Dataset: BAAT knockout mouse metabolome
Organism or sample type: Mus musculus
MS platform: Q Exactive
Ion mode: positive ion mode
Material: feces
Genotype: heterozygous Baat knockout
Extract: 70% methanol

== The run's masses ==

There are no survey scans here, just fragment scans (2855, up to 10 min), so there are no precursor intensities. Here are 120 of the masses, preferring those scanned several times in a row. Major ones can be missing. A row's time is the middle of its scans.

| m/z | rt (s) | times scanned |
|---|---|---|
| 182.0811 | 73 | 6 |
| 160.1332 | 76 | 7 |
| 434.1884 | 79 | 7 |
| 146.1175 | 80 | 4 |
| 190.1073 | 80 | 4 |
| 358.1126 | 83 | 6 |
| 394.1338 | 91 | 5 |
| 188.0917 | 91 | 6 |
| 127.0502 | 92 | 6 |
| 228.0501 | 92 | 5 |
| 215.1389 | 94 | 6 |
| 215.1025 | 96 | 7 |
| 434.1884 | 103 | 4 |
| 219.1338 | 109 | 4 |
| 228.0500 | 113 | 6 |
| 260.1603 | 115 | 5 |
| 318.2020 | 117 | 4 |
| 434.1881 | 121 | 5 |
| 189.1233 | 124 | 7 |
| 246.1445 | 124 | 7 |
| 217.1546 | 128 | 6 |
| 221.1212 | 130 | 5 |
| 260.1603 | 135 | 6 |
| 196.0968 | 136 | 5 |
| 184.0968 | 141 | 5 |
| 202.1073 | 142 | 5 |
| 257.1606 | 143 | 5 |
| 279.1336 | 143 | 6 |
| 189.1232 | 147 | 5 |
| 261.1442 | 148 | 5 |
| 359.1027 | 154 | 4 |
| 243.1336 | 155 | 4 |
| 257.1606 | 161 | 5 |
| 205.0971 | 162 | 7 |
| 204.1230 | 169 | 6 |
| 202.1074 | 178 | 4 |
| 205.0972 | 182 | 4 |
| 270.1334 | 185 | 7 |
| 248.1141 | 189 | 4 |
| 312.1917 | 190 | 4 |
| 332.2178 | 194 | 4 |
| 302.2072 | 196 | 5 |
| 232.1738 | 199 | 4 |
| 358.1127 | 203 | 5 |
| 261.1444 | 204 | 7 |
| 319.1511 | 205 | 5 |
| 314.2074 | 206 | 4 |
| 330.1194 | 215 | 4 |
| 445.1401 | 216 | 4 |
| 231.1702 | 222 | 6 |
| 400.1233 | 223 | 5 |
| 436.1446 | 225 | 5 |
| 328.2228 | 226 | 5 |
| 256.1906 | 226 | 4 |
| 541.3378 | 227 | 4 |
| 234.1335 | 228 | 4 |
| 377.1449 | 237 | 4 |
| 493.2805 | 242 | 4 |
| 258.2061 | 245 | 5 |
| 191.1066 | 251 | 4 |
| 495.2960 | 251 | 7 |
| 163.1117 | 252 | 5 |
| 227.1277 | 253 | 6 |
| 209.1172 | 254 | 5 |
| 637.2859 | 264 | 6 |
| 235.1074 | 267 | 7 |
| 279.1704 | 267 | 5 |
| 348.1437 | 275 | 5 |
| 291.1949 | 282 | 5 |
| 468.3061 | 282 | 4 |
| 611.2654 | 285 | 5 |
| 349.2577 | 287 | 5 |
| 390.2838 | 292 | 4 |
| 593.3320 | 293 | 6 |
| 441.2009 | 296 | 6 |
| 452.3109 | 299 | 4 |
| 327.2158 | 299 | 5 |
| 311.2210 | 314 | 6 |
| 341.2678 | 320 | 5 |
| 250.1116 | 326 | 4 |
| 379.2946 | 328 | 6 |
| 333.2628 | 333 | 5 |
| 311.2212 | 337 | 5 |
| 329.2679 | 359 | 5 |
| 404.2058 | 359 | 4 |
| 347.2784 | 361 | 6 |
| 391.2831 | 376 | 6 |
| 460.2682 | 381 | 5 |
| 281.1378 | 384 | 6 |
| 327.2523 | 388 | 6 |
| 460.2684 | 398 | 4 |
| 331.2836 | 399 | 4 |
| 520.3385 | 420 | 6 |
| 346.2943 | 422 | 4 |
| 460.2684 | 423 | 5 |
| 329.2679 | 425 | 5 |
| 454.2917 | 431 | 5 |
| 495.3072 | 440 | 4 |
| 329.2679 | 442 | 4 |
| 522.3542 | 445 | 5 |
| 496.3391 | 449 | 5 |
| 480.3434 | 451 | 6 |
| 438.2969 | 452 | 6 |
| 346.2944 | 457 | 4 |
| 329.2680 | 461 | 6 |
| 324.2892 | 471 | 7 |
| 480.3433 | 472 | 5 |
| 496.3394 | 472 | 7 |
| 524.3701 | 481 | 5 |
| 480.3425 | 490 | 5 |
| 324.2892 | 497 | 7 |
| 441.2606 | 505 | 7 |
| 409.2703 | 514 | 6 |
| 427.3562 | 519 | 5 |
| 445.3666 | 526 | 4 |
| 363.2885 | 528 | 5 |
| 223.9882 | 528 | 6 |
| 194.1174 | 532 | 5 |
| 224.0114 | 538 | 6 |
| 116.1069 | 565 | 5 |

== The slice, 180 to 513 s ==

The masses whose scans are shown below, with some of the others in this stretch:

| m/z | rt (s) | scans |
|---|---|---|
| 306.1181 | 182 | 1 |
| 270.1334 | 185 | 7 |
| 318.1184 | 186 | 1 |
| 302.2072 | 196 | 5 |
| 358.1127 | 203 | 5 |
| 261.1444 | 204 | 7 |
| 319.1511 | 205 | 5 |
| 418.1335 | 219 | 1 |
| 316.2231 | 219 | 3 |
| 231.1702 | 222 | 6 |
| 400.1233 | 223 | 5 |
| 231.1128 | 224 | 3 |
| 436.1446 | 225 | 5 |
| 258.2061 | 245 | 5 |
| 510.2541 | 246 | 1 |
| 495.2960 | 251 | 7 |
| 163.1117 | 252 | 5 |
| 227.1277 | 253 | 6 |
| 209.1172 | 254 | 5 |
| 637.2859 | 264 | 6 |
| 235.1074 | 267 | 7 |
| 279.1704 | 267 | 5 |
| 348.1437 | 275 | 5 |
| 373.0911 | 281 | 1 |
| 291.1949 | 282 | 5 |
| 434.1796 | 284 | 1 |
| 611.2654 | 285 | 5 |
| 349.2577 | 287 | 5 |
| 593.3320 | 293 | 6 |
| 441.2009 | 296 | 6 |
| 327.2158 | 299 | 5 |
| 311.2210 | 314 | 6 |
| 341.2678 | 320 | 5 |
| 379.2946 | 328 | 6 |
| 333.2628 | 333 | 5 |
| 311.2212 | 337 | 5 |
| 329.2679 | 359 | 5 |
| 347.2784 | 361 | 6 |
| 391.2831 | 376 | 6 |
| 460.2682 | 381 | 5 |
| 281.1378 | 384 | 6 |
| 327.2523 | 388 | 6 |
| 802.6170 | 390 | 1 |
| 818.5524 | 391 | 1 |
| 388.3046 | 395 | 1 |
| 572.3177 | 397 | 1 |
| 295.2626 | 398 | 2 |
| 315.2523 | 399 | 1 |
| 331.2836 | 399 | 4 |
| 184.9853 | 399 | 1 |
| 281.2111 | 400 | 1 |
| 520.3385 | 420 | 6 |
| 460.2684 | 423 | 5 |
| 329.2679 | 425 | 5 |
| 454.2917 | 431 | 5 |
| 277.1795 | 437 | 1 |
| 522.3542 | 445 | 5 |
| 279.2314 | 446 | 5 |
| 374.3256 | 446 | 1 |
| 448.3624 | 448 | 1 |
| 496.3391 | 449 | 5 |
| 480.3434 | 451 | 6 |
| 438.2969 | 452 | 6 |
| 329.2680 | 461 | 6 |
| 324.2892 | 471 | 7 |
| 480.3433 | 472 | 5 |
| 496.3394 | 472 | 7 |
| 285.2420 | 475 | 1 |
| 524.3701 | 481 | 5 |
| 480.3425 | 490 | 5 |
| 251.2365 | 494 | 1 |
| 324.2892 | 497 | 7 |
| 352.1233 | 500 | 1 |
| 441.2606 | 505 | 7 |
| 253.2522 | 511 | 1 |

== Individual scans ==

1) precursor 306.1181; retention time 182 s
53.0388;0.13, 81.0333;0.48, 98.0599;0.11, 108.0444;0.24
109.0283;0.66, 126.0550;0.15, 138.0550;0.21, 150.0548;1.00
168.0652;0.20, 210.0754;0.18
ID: The ion is C12H20NO8+. Likely class: Organooxygen compounds.
Annotated peaks: 210.0754: C10H12NO4+ | 168.0652: C8H10NO3+ | 150.0548: C8H8NO2+ | 138.0550: C7H8NO2+ | 126.0550: C6H8NO2+ | 109.0283: C6H5O2+ | 108.0444: C6H6NO+ | 98.0599: C5H8NO+ | 81.0333: C5H5O+ | 53.0388: C4H5+

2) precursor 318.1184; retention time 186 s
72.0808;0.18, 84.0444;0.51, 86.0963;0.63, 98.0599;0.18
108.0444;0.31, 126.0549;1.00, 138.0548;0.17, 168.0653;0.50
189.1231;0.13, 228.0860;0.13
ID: The ion is C13H20NO8+.
Annotated peaks: 228.0860: C10H14NO5+ loss of C3H6O3 | 168.0653: C8H10NO3+ | 138.0548: C7H8NO2+ | 126.0549: C6H8NO2+ | 108.0444: C6H6NO+ | 98.0599: C5H8NO+ | 86.0963: C5H12N+ | 84.0444: C4H6NO+ | 72.0808: C4H10N+

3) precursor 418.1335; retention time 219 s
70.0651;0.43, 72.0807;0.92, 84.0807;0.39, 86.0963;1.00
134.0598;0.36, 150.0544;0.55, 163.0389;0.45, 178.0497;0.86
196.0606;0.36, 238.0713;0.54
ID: The ion is C17H24NO11+.
Annotated peaks: 238.0713: C11H12NO5+ | 196.0606: C9H10NO4+ | 178.0497: C9H8NO3+ | 163.0389: C9H7O3+ | 150.0544: C8H8NO2+ | 134.0598: C8H8NO+ | 86.0963: C5H12N+ | 84.0807: C5H10N+ | 72.0807: C4H10N+ | 70.0651: C4H8N+

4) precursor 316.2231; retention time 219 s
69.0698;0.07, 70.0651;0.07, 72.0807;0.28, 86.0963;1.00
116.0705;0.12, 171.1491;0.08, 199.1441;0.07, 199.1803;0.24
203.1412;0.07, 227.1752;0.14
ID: Level 3: related to the [M+H]+ ion of H-Leu-Ile-OH, CCC(C)C(NC(=O)C(N)CC(C)C)C(=O)O, with +C3H5NO (+71.0371 Da). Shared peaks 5, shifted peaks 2. That gives C15H29N3O4 ([M+H]+). The scaffold is a hypothesis.
Annotated peaks: 199.1803: C11H23N2O+ | 116.0705: C5H10NO2+ | 86.0963: C5H12N+ | 72.0807: C4H10N+ | 70.0651: C4H8N+ | 69.0698: C5H9+

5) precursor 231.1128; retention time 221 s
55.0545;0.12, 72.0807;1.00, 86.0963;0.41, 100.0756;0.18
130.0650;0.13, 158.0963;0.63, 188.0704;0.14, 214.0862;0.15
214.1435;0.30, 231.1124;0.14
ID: The ion is C13H15N2O2+.
Annotated peaks: 231.1124: C13H15N2O2+ precursor | 214.0862: C13H12NO2+ loss of NH3 | 188.0704: C11H10NO2+ loss of C2H5N | 158.0963: C11H12N+ loss of C2H3NO2 | 130.0650: C9H8N+ | 100.0756: C5H10NO+ | 72.0807: C4H10N+ | 55.0545: C4H7+

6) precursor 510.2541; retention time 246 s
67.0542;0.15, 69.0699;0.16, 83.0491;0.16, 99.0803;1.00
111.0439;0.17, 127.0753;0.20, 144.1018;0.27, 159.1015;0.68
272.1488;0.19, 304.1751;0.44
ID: The ion is best explained as C22H40NO12+.
Annotated peaks: 304.1751: C14H26NO6+ | 272.1488: C13H22NO5+ | 159.1015: C8H15O3+ | 127.0753: C7H11O2+ | 111.0439: C6H7O2+ | 99.0803: C6H11O+ | 83.0491: C5H7O+ | 69.0699: C5H9+ | 67.0542: C5H7+

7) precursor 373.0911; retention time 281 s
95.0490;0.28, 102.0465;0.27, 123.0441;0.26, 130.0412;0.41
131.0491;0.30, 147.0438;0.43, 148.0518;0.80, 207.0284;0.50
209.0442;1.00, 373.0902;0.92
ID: Best formula C19H16O8 as [M+H]+; not identified further.
Annotated peaks: 373.0902: C19H17O8+ precursor | 209.0442: C10H9O5+ | 207.0284: C10H7O5+ | 148.0518: C9H8O2+• | 147.0438: C9H7O2+ | 131.0491: C9H7O+ | 130.0412: C9H6O+• | 123.0441: C7H7O2+ | 102.0465: C8H6+• | 95.0490: C6H7O+

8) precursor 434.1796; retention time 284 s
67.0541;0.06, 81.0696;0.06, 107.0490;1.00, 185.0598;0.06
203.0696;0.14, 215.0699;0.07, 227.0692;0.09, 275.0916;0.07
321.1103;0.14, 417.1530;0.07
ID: Likely formula C22H24O8 ([M+NH4]+, ion C22H28NO8+).
Annotated peaks: 417.1530: C22H25O8+ loss of NH3 | 275.0916: C15H15O5+ | 227.0692: C14H11O3+ | 215.0699: C13H11O3+ | 203.0696: C12H11O3+ | 185.0598: C12H9O2+ | 107.0490: C7H7O+ | 81.0696: C6H9+ | 67.0541: C5H7+

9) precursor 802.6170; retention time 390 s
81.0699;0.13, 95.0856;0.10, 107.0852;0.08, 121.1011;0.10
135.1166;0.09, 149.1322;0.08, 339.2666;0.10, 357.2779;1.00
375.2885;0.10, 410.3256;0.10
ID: Best ion formula, uncertain: C48H84NO8+. Another ion of the same compound would help confirm this.
Annotated peaks: 410.3256: C24H44NO4+ | 375.2885: C24H39O3+ | 357.2779: C24H37O2+ | 339.2666: C24H35O+ | 149.1322: C11H17+ | 135.1166: C10H15+ | 121.1011: C9H13+ | 107.0852: C8H11+ | 95.0856: C7H11+ | 81.0699: C6H9+

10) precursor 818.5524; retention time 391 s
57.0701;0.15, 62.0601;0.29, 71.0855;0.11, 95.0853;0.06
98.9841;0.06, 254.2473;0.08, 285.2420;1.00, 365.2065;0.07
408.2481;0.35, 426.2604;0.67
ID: Best ion formula, uncertain: C48H77NNaO8+. Another ion of the same compound would help confirm this.
Annotated peaks: 426.2604: C24H37NNaO4+ | 285.2420: C17H33O3+ | 254.2473: C16H32NO+ | 95.0853: C7H11+ | 71.0855: C5H11+ | 62.0601: C2H8NO+ | 57.0701: C4H9+

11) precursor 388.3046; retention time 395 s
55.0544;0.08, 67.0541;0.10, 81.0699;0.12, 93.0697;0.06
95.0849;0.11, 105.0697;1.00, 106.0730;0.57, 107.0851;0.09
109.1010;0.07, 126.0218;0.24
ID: Best ion formula, uncertain: C21H42NO5+. Another ion of the same compound would help confirm this.
Annotated peaks: 109.1010: C8H13+ | 107.0851: C8H11+ | 105.0697: C8H9+ | 95.0849: C7H11+ | 93.0697: C7H9+ | 81.0699: C6H9+ | 67.0541: C5H7+ | 55.0544: C4H7+

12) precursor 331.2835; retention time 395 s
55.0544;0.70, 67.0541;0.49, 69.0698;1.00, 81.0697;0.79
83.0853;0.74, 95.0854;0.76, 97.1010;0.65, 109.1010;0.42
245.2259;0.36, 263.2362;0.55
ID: Likely formula C19H38O4 ([M+H]+, ion C19H39O4+).
Annotated peaks: 263.2362: C18H31O+ | 245.2259: C18H29+ | 109.1010: C8H13+ | 97.1010: C7H13+ | 95.0854: C7H11+ | 83.0853: C6H11+ | 81.0697: C6H9+ | 69.0698: C5H9+ | 67.0541: C5H7+ | 55.0544: C4H7+
Chance of each structure for C19H38O4 [M+H]+: 0.18 methyl 9,18-dihydroxyoctadecanoate, COC(=O)CCCCCCCC(O)CCCCCCCCCO | 0.16 methyl 10,18-dihydroxyoctadecanoate, COC(=O)CCCCCCCCC(O)CCCCCCCCO | 0.04 methyl 9,10-dihydroxyoctadecanoate, CCCCCCCCC(O)C(O)CCCCCCCC(=O)OC | 0.62 not listed

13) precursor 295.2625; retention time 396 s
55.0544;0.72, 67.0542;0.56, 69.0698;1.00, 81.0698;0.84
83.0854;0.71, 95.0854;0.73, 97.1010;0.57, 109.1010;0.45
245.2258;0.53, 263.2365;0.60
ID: Comes out with scan 12, and together they fit one molecule, C19H38O4, as [M+H]+ there and [M+H-2H2O]+ here. Without that clue: A weak lead: FA 18:1;O methyl ester, C19H36O3, [M+H-H2O]+.
Annotated peaks: 263.2365: C18H31O+ loss of CH4O | 245.2258: C18H29+ | 109.1010: C8H13+ | 97.1010: C7H13+ | 95.0854: C7H11+ | 83.0854: C6H11+ | 81.0698: C6H9+ | 69.0698: C5H9+ | 67.0542: C5H7+ | 55.0544: C4H7+

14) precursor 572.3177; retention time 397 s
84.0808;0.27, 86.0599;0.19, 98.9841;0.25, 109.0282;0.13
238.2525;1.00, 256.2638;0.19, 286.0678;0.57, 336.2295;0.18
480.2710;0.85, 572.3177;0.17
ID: Ranked ion formulas (unconfirmed): C25H51NO11P+ 0.74; C30H47NNaO8+ 0.23. Top candidate: [M+H]+ of C25H50NO11P. Assuming C25H51NO11P+: assigned ions: 480.2710 C22H43NO8P+, 336.2295 C16H35NO4P+, 286.0678 C8H17NO8P+, 256.2638 C16H34NO+, 238.2525 C16H32N+, 109.0282 C6H5O2+, 98.9841 H4O4P+, 86.0599 C4H8NO+, 84.0808 C5H10N+.

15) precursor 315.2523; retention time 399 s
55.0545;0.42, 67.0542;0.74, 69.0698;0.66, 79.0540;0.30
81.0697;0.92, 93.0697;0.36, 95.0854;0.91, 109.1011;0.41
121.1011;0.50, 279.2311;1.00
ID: A weak lead: FA 18:1;O2, C18H34O4, [M+H]+.
Annotated peaks: 279.2311: C18H31O2+ loss of 2 H2O | 121.1011: C9H13+ | 109.1011: C8H13+ | 95.0854: C7H11+ | 93.0697: C7H9+ | 81.0697: C6H9+ | 79.0540: C6H7+ | 69.0698: C5H9+ | 67.0542: C5H7+ | 55.0545: C4H7+

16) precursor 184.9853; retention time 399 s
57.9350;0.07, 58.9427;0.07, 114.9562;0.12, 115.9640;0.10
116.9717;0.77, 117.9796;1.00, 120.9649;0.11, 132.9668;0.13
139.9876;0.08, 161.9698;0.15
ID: Likely inorganic or metal-containing ion.

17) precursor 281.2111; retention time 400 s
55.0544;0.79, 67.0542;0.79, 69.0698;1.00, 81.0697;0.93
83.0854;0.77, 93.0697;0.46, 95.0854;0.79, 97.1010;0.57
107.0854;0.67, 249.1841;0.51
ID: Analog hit: FA 18:1;O2 | [M+H-H2O]+ | delta -16.0313 | -CH4. 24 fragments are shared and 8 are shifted. Ion formula C17H29O3+. The formula is firmer than the structure.
Annotated peaks: 107.0854: C8H11+ | 97.1010: C7H13+ | 95.0854: C7H11+ | 93.0697: C7H9+ | 83.0854: C6H11+ | 81.0697: C6H9+ | 69.0698: C5H9+ | 67.0542: C5H7+ | 55.0544: C4H7+

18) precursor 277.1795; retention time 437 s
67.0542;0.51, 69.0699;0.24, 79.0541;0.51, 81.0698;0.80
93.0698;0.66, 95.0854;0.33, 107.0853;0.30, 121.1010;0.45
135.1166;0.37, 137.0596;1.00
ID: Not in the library, but it fragments like 2-(cyclohex-1-en-1-yl)-2-(4-methoxyphenyl)acetic acid (COc1ccc(C(C(=O)O)C2=CCCCC2)cc1) offset by +30.0470 = +C2H6. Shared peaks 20, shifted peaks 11. Formula C17H24O3, [M+H]+. Treat the relationship as a lead only.
Annotated peaks: 137.0596: C8H9O2+ | 135.1166: C10H15+ | 121.1010: C9H13+ | 107.0853: C8H11+ | 95.0854: C7H11+ | 93.0698: C7H9+ | 81.0698: C6H9+ | 79.0541: C6H7+ | 69.0699: C5H9+ | 67.0542: C5H7+

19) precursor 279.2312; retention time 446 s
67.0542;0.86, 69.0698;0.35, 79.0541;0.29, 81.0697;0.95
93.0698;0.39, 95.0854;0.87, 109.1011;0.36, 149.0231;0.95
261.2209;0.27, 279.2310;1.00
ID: The ion is C18H31O2+. May be an in-source fragment.
Annotated peaks: 279.2310: C18H31O2+ precursor | 261.2209: C18H29O+ loss of H2O | 109.1011: C8H13+ | 95.0854: C7H11+ | 93.0698: C7H9+ | 81.0697: C6H9+ | 79.0541: C6H7+ | 69.0698: C5H9+ | 67.0542: C5H7+

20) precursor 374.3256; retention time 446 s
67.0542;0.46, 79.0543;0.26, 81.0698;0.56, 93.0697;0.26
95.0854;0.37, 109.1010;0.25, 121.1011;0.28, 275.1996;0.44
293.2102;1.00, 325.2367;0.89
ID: The ion is C21H44NO4+. This scan alone may not settle the call.
Annotated peaks: 121.1011: C9H13+ | 109.1010: C8H13+ | 95.0854: C7H11+ | 93.0697: C7H9+ | 81.0698: C6H9+ | 79.0543: C6H7+ | 67.0542: C5H7+

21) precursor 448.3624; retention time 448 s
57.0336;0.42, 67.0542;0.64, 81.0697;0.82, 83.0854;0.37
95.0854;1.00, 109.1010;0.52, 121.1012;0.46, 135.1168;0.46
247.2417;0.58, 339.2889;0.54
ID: Tentatively Diglyceryl monooleate, CCCCCCCCC=CCCCCCCCC(=O)OCC(O)COCC(O)CO or a related isomer (C24H46O6, [M+NH4]+). Likely class: Glycerolipids.
Annotated peaks: 339.2889: C21H39O3+ | 135.1168: C10H15+ | 121.1012: C9H13+ | 109.1010: C8H13+ | 95.0854: C7H11+ | 83.0854: C6H11+ | 81.0697: C6H9+ | 67.0542: C5H7+ | 57.0336: C3H5O+
Chance of each structure for C24H46O6 [M+NH4]+: 0.28 Diglyceryl monooleate, CCCCCCCCC=CCCCCCCCC(=O)OCC(O)COCC(O)CO | 0.09 [2-(2,3-dihydroxypropoxy)-3-hydroxypropyl] octadec-9-enoate, CCCCCCCCC=CCCCCCCCC(=O)OCC(CO)OCC(O)CO | 0.06 CCCCCCCCC=CCCCCCCCC(=O)OC(CO)COCC(O)CO | 0.57 not listed

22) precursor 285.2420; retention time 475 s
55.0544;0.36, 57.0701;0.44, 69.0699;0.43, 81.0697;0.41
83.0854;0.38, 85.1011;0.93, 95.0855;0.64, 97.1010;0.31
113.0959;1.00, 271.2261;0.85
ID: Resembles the [M+H-H2O]+ spectrum of FA 18:1;O2 (m/z 297.2424); the precursor differs by -C. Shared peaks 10, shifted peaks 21. Ion formula C17H33O3+. The formula is firmer than the structure.
Annotated peaks: 113.0959: C7H13O+ | 97.1010: C7H13+ | 95.0855: C7H11+ | 85.1011: C6H13+ | 83.0854: C6H11+ | 81.0697: C6H9+ | 69.0699: C5H9+ | 57.0701: C4H9+ | 55.0544: C4H7+

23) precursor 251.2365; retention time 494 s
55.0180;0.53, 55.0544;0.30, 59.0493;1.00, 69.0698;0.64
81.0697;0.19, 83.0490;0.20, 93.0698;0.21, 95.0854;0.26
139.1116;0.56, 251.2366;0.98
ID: The ion is C17H31O+.
Annotated peaks: 251.2366: C17H31O+ precursor | 139.1116: C9H15O+ | 95.0854: C7H11+ | 93.0698: C7H9+ | 83.0490: C5H7O+ | 81.0697: C6H9+ | 69.0698: C5H9+ | 59.0493: C3H7O+ | 55.0544: C4H7+ | 55.0180: C3H3O+

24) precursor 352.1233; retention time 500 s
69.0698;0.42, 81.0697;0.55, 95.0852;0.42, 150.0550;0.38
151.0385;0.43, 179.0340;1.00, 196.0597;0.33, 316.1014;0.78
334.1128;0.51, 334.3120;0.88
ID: Likely formula C13H21NO10 ([M+H]+, ion C13H22NO10+).
Annotated peaks: 334.1128: C13H20NO9+ loss of H2O | 316.1014: C13H18NO8+ loss of 2 H2O | 179.0340: C9H7O4+ | 151.0385: C8H7O3+ | 150.0550: C8H8NO2+ | 95.0852: C7H11+ | 81.0697: C6H9+ | 69.0698: C5H9+

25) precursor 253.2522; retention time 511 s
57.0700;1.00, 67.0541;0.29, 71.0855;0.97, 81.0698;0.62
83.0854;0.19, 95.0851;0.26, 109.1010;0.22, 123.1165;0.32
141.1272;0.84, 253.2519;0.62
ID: The ion is C17H33O+.
Annotated peaks: 253.2519: C17H33O+ precursor | 141.1272: C9H17O+ | 123.1165: C9H15+ | 109.1010: C8H13+ | 95.0851: C7H11+ | 83.0854: C6H11+ | 81.0698: C6H9+ | 71.0855: C5H11+ | 67.0541: C5H7+ | 57.0700: C4H9+

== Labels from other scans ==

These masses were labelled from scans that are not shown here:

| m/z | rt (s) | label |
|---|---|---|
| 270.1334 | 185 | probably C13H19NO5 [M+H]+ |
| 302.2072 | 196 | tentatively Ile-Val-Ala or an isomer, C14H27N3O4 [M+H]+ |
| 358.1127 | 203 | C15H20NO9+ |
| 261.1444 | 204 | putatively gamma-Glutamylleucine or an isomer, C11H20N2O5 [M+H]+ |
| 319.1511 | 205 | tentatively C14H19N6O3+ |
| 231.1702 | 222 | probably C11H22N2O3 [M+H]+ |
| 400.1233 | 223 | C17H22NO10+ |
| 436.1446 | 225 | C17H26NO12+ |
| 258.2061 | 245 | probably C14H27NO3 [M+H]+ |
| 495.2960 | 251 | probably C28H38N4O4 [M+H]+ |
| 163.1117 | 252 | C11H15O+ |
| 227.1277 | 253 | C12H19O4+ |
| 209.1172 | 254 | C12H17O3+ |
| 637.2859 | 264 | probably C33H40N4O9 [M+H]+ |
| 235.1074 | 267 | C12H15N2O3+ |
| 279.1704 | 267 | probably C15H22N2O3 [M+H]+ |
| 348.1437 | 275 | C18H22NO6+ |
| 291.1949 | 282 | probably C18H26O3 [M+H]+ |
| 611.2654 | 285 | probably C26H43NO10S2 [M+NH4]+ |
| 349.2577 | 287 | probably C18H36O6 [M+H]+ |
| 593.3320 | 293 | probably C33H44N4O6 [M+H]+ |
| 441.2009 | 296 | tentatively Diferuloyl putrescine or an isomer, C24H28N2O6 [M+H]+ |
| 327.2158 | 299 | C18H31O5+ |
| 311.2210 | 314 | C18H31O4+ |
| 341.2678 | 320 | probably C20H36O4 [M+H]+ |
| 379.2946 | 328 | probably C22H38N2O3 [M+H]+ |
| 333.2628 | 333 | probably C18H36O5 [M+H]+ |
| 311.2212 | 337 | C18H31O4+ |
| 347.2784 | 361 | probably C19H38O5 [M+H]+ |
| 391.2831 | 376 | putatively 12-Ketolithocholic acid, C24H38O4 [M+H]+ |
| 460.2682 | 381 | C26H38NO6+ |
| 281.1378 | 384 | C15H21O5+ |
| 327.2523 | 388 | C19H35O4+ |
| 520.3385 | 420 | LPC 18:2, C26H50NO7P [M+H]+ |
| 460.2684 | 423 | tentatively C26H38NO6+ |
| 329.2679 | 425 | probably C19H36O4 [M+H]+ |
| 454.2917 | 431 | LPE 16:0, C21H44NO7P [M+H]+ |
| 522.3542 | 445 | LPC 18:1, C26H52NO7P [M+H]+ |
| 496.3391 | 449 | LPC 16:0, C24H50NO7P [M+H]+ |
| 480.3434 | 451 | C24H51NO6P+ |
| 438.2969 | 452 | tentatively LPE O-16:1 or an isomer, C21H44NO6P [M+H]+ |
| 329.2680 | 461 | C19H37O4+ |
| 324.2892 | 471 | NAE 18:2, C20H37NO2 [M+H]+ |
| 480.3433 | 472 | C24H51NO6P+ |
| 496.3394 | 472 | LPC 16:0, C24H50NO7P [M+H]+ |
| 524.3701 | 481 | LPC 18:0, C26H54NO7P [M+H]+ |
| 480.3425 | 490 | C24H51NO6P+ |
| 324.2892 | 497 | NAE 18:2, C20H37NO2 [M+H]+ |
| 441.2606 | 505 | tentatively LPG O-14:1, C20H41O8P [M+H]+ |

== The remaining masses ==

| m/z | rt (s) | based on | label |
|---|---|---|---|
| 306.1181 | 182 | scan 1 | C12H20NO8+ |
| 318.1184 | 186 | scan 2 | C13H20NO8+ |
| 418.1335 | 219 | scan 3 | C17H24NO11+ |
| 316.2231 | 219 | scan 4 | probably C15H29N3O4 [M+H]+ |
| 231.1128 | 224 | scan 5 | C13H15N2O2+ |
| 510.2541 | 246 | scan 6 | C22H40NO12+ |
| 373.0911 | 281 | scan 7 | probably C19H16O8 [M+H]+ |
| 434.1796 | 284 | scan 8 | probably C22H24O8 [M+NH4]+ |
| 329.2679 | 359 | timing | probably [M+H-H2O]+ of the molecule that gives 347.2784 (C19H38O5) |
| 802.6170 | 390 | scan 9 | tentatively C48H84NO8+ |
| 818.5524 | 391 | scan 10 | tentatively C48H77NNaO8+ |
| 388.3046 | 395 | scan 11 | tentatively C21H42NO5+ |
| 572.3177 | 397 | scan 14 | unknown |
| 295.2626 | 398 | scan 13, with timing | tentatively FA 18:1;O methyl ester, C19H36O3 [M+H-H2O]+, though it may just be [M+H-2H2O]+ of the molecule that gives 331.2836 (C19H38O4) |
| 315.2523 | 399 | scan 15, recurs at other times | tentatively FA 18:1;O2, C18H34O4 [M+H]+ (perhaps background, or a peak's tail) |
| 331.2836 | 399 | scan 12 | probably C19H38O4 [M+H]+ |
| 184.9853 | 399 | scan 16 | probably an inorganic or metal-containing ion |
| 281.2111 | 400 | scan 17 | C17H29O3+ |
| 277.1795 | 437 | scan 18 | probably C17H24O3 [M+H]+ |
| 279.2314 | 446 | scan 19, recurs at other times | C18H31O2+ (perhaps background, or a peak's tail) |
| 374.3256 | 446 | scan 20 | probably C21H44NO4+ |
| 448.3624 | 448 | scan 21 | tentatively Diglyceryl monooleate or an isomer, C24H46O6 [M+NH4]+ |
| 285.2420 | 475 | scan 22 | C17H33O3+ |
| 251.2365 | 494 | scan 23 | C17H31O+ |
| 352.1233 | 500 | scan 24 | probably C13H21NO10 [M+H]+ |
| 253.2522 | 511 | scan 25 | C17H33O+ |

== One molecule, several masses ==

- At 361 s, 2 masses probably come from one molecule, C19H38O5: 347.2784 [M+H]+ and 329.2679 [M+H-H2O]+.